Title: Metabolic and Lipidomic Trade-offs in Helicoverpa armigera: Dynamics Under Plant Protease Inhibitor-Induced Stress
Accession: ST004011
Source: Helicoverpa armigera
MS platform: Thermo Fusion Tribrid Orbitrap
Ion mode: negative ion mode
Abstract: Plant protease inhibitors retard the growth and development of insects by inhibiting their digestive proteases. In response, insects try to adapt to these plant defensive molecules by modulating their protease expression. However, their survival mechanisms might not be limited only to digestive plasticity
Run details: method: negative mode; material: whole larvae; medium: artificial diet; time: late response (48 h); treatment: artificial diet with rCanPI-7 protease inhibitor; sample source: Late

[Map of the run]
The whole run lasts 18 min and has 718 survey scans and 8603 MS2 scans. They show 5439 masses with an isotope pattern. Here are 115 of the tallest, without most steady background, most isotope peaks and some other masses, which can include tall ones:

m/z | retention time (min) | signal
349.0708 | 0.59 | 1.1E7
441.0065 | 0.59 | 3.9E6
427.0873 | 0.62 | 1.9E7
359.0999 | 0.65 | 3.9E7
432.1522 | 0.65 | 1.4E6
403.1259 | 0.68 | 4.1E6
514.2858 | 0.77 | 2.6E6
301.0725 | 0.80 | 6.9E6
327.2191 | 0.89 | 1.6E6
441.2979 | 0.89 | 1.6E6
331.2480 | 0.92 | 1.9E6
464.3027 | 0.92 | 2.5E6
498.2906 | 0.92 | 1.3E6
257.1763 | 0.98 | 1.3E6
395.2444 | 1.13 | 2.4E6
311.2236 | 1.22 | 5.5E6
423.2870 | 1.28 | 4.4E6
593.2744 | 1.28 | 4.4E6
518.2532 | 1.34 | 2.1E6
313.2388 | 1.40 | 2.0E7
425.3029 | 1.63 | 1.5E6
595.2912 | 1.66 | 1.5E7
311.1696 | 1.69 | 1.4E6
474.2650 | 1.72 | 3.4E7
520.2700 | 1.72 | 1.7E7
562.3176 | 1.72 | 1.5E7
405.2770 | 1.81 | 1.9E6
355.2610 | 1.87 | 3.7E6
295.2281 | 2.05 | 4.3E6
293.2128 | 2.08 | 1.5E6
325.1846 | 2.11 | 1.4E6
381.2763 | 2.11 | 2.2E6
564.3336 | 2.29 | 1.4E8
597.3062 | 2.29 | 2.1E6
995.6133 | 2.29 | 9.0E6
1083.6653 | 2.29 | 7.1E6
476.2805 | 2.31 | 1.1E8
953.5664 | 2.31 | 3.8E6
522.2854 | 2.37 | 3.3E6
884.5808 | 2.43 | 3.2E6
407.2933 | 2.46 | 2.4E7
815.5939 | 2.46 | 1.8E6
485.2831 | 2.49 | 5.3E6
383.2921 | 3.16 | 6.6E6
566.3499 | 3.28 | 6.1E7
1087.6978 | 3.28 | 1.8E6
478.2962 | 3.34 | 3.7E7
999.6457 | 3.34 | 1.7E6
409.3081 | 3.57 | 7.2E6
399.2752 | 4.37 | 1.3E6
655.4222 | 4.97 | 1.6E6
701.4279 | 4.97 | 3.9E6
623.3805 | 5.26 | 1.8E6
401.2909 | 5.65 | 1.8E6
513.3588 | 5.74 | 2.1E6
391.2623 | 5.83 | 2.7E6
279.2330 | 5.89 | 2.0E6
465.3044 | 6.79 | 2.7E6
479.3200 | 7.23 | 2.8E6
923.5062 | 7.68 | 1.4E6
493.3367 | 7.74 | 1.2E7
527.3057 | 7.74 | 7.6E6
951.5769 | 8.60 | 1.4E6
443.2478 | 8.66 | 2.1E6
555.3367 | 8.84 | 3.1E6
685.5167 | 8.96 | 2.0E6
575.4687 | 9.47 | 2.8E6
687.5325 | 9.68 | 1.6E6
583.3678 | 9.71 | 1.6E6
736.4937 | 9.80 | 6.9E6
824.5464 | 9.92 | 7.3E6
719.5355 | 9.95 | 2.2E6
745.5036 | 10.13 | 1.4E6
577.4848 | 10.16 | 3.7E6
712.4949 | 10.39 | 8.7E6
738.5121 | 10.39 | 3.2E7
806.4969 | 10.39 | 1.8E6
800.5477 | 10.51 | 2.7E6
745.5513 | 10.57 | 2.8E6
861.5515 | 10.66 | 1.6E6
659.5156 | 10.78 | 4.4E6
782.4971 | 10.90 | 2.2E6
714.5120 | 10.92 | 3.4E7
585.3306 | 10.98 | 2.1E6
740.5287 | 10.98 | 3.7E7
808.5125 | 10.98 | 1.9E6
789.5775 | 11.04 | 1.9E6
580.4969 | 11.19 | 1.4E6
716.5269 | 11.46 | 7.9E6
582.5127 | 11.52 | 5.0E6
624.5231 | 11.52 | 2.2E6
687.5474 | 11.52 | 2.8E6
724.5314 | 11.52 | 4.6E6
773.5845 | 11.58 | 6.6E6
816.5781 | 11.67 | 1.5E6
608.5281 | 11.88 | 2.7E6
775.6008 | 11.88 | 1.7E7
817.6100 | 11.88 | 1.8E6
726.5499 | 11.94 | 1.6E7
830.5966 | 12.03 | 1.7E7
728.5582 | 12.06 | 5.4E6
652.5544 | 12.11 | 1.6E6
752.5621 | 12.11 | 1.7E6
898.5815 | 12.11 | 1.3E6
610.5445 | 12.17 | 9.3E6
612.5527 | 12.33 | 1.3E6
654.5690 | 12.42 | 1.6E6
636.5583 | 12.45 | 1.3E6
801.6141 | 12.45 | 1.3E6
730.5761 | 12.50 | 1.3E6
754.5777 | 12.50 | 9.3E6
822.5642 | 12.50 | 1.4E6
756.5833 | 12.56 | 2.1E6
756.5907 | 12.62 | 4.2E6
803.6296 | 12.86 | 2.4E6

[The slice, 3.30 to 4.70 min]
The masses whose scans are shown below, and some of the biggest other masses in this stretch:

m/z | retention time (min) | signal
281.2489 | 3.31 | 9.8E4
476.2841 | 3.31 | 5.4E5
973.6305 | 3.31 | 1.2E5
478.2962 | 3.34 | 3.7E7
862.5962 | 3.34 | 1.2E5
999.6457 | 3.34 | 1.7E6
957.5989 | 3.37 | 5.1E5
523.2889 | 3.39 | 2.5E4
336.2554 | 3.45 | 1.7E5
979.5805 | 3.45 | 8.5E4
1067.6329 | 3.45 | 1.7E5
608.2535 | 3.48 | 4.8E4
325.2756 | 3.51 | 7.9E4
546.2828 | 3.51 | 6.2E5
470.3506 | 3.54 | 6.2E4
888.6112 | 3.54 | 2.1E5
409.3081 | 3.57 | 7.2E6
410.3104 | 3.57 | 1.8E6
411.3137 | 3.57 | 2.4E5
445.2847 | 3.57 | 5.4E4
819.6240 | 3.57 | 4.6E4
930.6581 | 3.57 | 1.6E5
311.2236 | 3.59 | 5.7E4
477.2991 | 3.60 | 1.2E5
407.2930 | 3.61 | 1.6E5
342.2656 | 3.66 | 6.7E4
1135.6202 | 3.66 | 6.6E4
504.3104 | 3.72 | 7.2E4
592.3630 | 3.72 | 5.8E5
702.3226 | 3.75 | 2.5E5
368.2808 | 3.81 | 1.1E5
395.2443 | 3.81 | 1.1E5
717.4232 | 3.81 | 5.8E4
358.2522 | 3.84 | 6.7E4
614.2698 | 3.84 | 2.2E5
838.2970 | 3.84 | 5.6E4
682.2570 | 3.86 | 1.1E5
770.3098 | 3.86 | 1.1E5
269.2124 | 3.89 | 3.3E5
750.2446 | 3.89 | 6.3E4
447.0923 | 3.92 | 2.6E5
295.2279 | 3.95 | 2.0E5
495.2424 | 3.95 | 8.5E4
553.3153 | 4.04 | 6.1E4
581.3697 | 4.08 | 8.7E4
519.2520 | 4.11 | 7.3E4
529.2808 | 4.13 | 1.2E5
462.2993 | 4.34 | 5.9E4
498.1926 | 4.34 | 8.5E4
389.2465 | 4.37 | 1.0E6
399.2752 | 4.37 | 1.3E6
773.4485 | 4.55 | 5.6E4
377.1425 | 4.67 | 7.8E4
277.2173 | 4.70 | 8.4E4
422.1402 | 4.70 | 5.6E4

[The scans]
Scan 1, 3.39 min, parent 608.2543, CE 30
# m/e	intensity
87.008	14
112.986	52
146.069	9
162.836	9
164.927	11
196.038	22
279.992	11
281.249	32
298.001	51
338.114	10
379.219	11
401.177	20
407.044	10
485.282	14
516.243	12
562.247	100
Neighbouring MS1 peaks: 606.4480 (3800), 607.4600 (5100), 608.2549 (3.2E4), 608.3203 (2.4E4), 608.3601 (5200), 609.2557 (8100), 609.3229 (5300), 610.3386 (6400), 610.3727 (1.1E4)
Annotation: Precursor loses CH2O2 to 562.247. Formula: undetermined. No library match.

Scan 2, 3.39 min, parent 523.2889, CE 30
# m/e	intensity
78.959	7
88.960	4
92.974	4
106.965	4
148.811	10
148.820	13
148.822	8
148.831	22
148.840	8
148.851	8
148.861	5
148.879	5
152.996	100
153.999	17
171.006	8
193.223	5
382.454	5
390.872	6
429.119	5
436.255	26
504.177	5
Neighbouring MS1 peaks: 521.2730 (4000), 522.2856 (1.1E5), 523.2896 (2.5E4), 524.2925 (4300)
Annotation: Ion formula C24H45NO9P-; adduct and structure open. Estimated probability 0.98. Likely class: Glycerophospholipids. The selected precursor is its M+1 isotope peak.

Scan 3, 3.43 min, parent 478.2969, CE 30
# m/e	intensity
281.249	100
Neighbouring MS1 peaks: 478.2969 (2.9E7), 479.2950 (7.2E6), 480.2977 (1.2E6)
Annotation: A weak lead: LPE 18:1, C23H46NO7P, [M-H]-. Estimated probability 0.56.
Assigned peaks: m/z 281.249 C18H33O2-

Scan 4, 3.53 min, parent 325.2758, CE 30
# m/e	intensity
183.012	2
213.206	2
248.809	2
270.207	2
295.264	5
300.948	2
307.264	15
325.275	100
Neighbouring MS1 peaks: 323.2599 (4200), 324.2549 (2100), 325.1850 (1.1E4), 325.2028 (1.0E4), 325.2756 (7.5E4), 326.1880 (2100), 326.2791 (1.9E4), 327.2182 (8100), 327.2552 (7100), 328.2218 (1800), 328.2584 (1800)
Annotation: Ion formula C20H37O3-; adduct and structure open. Estimated probability 0.97.
Assigned peaks: m/z 295.264 C19H35O2- | m/z 307.264 C20H35O2- | m/z 325.275 C20H37O3- precursor
Chance of each structure for C20H38O3 [M-H]-: 18-(oxiran-2-yl)octadecanoic acid, O=C(O)CCCCCCCCCCCCCCCCCC1CO1, p=20% | something else, p=80%

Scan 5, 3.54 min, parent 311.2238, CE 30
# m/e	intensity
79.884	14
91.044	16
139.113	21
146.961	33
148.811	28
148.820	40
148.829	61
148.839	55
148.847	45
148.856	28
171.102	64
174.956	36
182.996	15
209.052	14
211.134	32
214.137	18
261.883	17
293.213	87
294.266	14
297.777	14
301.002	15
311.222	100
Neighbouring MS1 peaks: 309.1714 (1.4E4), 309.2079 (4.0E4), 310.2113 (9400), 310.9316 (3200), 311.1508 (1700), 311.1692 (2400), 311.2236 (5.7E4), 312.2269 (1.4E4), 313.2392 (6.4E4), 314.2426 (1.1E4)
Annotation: Ion formula C18H31O4-; adduct and structure open. Possibly formed in the source. Some main peaks are unassigned, so the spectrum may be mixed.

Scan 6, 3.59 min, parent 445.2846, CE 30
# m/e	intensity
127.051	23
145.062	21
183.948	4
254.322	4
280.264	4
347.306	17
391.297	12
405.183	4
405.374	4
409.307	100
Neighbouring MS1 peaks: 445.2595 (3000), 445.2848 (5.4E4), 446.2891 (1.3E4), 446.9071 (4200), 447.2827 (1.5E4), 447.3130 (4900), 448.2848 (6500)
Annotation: A weak lead: FA 18:1 amide of glutamine, C23H42N2O4, [M+Cl]-. Estimated probability 0.50.
Assigned peaks: m/z 127.051 C5H7N2O2- | m/z 145.062 C5H9N2O3- | m/z 280.264 C18H34NO- | m/z 347.306 C22H39N2O- | m/z 391.297 C23H39N2O3- | m/z 409.307 C23H41N2O4-

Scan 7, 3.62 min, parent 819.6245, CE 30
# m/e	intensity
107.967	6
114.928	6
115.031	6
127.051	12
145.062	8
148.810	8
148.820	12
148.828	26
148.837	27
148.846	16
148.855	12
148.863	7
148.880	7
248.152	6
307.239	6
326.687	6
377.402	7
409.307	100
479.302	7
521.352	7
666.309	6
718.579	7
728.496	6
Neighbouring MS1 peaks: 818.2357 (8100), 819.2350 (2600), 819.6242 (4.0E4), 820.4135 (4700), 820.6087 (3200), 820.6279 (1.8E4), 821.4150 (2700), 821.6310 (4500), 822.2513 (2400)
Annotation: Appears at about the same time as scan 6, and together they fit one molecule, C23H42N2O4, as [M+Cl]- there and [2M-H]- here. The ion is then C46H83N4O8-.
Assigned peaks: m/z 127.051 C5H7N2O2- | m/z 145.062 C5H9N2O3- | m/z 248.152 C11H22NO5- | m/z 307.239 C18H31N2O2- | m/z 409.307 C23H41N2O4- | m/z 479.302 C27H43O7- | m/z 521.352 C24H49N4O8-

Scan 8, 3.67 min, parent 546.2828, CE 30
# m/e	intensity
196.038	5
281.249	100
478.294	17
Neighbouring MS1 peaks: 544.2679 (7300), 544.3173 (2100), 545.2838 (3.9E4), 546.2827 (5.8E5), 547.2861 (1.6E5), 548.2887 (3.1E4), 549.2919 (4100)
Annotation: A weak lead: LPE 18:1, C23H46NO7P, [M-H+HCOONa]-. This ion alone may not settle the call. Estimated probability 0.52.
Assigned peaks: m/z 281.249 C18H33O2-

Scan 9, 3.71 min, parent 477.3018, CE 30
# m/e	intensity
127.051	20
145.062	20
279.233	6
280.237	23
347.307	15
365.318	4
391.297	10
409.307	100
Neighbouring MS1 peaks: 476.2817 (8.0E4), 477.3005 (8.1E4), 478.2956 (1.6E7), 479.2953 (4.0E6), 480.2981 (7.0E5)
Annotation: Formula: undetermined. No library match.

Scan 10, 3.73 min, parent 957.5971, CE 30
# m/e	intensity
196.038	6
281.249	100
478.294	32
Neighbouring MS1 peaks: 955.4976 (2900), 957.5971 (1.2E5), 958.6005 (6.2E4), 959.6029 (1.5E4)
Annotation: This mass peaks at the same time as that of scan 3, and the two masses fit one molecule, C23H46NO7P, as [M-H]- there and [2M-H]- here. The ion is then C46H91N2O14P2-.
Assigned peaks: m/z 196.038 C5H11NO5P- | m/z 281.249 C18H33O2-

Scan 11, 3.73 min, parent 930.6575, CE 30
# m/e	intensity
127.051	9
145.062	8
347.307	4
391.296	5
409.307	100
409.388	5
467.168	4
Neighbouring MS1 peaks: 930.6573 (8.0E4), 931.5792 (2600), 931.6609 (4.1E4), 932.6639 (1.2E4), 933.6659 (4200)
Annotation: Formula: undetermined. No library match.

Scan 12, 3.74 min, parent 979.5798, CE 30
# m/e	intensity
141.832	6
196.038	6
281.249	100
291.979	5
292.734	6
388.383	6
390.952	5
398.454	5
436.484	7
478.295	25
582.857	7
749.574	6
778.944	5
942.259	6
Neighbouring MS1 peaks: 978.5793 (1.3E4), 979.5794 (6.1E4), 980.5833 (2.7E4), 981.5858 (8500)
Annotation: Comes out with scan 8, and together they fit one molecule, C23H46NO7P, as [M-H+HCOONa]- there and [2M+Na-2H]- here. So this ion is probably C46H90N2NaO14P2-.
Assigned peaks: m/z 281.249 C18H33O2-

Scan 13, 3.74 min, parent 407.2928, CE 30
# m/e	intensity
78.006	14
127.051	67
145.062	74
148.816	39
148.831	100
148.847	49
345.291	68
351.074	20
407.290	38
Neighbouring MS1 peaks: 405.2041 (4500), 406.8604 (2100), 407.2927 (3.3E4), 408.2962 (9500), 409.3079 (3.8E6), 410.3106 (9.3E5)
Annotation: Ion formula probably C23H39N2O4-.

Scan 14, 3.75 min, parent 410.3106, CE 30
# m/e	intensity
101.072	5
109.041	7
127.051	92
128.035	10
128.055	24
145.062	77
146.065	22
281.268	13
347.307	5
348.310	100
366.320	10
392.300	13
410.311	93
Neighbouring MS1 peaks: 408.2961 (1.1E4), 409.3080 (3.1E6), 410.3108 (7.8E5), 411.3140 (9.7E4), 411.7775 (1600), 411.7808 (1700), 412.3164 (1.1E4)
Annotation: Ion formula C23H41N2O4-; adduct and structure open. Estimated probability 0.97. Likely class: Carboxylic acids and derivatives. The selected precursor is its M+1 isotope peak.

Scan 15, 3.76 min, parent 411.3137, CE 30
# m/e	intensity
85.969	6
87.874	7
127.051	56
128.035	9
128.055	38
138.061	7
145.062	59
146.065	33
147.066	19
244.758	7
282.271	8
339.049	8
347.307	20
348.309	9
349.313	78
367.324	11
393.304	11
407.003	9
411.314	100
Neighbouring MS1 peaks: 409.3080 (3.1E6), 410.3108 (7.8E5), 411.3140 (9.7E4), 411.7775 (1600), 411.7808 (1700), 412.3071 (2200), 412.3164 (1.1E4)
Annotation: Precursor loses H2O to 393.304, CO2 to 367.324. Formula: undetermined. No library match.

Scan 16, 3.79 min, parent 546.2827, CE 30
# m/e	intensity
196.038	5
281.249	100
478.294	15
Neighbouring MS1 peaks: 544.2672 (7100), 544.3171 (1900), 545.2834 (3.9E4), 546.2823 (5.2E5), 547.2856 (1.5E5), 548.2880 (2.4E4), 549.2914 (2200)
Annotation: Likely the lipid LPE 18:1 (C23H46NO7P, [M-H+HCOONa]-). This ion alone may not settle the call. Estimated probability 0.85.
Assigned peaks: m/z 281.249 C18H33O2-

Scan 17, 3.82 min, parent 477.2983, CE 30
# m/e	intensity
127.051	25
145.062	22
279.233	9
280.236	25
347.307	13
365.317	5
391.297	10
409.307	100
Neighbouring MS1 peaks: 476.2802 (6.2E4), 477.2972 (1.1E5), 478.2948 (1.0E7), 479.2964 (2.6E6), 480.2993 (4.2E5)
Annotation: Precursor loses C3H2O3 to 391.297. Formula: undetermined. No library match.

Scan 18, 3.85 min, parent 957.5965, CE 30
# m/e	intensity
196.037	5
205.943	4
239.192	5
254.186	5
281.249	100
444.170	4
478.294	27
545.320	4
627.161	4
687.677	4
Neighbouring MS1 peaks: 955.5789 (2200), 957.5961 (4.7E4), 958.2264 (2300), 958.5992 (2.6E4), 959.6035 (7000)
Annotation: This mass peaks at the same time as that of scan 3, and the two masses fit one molecule, C23H46NO7P, as [M-H]- there and [2M-H]- here. That would make the ion C46H91N2O14P2-.
Assigned peaks: m/z 196.037 C5H11NO5P- | m/z 205.943 C4H2NO5P2- | m/z 281.249 C18H33O2- | m/z 687.677 C45H87N2O2-

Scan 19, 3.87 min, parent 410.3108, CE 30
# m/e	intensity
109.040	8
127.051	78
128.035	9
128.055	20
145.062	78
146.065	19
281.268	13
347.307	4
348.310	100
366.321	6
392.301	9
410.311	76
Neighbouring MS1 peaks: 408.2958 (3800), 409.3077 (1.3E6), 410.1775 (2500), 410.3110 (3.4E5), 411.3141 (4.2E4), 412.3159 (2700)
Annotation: Ion formula C23H41N2O4-; adduct and structure open. Estimated probability 0.97. Likely class: Carboxylic acids and derivatives. The selected precursor is its M+1 isotope peak.

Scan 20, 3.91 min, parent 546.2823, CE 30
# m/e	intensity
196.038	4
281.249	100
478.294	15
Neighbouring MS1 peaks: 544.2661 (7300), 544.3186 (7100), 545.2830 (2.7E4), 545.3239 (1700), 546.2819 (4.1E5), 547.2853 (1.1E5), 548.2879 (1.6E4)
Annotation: Likely the lipid LPE 18:1 (C23H46NO7P, [M-H+HCOONa]-). This ion alone may not settle the call. Estimated probability 0.87.
Assigned peaks: m/z 281.249 C18H33O2-

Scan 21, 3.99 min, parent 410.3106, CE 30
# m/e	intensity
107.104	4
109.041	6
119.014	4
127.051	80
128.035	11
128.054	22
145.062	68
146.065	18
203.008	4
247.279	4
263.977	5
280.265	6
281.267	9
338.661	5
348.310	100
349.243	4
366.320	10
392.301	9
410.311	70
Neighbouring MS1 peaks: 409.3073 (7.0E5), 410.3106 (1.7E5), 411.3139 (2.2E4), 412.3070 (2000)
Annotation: Ion formula C23H41N2O4-; adduct and structure open. Estimated probability 0.96. Likely class: Carboxylic acids and derivatives. The selected precursor is its M+1 isotope peak.

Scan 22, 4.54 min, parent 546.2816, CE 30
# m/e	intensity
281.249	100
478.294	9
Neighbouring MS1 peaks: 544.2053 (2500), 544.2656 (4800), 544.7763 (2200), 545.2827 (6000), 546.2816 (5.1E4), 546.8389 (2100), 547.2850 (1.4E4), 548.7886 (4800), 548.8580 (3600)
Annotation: Likely the lipid LPE 18:1 (C23H46NO7P, [M-H+HCOONa]-). This ion alone may not settle the call. Estimated probability 0.71.
Assigned peaks: m/z 281.249 C18H33O2-

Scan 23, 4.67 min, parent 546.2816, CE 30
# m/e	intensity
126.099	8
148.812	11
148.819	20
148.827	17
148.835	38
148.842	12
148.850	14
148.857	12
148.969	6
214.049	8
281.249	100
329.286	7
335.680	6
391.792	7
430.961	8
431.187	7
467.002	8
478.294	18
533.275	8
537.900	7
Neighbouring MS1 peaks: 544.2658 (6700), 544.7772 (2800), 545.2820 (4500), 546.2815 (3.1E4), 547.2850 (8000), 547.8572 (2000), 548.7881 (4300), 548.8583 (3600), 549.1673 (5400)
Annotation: Ion formula C24H46NNaO9P-; adduct and structure open. This ion alone may not settle the call. Some main peaks are unassigned, so the spectrum may be mixed.

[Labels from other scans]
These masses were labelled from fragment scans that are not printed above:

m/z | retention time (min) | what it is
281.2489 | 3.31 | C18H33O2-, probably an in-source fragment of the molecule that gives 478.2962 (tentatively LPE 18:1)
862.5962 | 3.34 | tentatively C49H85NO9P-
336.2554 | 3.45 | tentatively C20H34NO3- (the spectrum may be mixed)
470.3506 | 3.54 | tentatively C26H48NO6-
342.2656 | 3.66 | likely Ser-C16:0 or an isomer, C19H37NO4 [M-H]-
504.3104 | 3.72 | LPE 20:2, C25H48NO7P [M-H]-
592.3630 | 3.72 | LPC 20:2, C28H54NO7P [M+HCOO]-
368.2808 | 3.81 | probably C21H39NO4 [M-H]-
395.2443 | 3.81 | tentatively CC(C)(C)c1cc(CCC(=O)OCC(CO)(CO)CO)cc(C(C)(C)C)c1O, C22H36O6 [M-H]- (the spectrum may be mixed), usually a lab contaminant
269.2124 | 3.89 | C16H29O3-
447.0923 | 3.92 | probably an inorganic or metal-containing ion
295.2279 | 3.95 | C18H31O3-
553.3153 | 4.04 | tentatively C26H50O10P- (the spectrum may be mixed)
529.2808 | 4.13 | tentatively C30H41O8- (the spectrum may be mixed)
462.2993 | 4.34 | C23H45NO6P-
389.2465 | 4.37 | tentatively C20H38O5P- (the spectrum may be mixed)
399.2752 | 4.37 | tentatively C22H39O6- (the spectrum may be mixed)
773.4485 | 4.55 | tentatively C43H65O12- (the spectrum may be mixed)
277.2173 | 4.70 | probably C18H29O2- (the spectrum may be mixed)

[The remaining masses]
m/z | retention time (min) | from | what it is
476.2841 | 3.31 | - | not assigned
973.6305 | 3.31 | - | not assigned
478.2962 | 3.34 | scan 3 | tentatively LPE 18:1, C23H46NO7P [M-H]-
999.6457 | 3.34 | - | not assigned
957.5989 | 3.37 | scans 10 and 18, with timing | probably [2M-H]- of the molecule that gives 478.2962 (tentatively LPE 18:1)
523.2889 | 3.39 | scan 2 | perhaps an isotope peak of C24H45NO9P-
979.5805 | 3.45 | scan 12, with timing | probably [2M+Na-2H]- of the molecule that gives 546.2828 (likely LPE 18:1)
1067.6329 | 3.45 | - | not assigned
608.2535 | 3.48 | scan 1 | not assigned
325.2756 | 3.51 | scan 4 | C20H37O3-
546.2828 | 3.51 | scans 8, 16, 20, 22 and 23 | likely LPE 18:1, C23H46NO7P [M-H+HCOONa]-
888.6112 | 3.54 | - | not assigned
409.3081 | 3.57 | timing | probably [M-H]- of the molecule that gives 445.2847 (tentatively FA 18:1 amide of glutamine)
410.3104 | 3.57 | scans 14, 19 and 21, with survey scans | probably an isotope peak of 409.3081
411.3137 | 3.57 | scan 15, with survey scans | probably an isotope peak of 409.3081
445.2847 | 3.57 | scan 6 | tentatively FA 18:1 amide of glutamine, C23H42N2O4 [M+Cl]-
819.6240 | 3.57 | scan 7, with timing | probably [2M-H]- of the molecule that gives 445.2847 (tentatively FA 18:1 amide of glutamine)
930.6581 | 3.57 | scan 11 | not assigned
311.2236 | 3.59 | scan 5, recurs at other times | probably C18H31O4- (the spectrum may be mixed) (perhaps background, or a peak's tail)
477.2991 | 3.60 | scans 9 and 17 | not assigned
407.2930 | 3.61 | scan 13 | tentatively C23H39N2O4-
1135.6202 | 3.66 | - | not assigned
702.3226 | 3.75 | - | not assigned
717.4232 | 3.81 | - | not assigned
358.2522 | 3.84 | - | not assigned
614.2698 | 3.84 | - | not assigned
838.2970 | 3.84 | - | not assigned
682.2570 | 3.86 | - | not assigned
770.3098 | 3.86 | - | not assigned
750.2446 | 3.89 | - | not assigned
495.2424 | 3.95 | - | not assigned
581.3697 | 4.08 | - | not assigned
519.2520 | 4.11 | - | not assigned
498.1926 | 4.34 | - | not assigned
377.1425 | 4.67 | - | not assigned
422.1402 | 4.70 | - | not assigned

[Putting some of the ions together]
- At 3.34 min, 3 masses probably come from one molecule, tentatively LPE 18:1 (C23H46NO7P): 478.2962 [M-H]-, 957.5989 [2M-H]- and 281.2489 fragment.
- At 3.51 min, 2 masses probably come from one molecule, likely LPE 18:1 (C23H46NO7P): 546.2828 [M-H+HCOONa]- and 979.5805 [2M+Na-2H]-.
- At 3.57 min, 3 masses probably come from one molecule, tentatively FA 18:1 amide of glutamine (C23H42N2O4): 445.2847 [M+Cl]-, 409.3081 [M-H]- and 819.6240 [2M-H]-.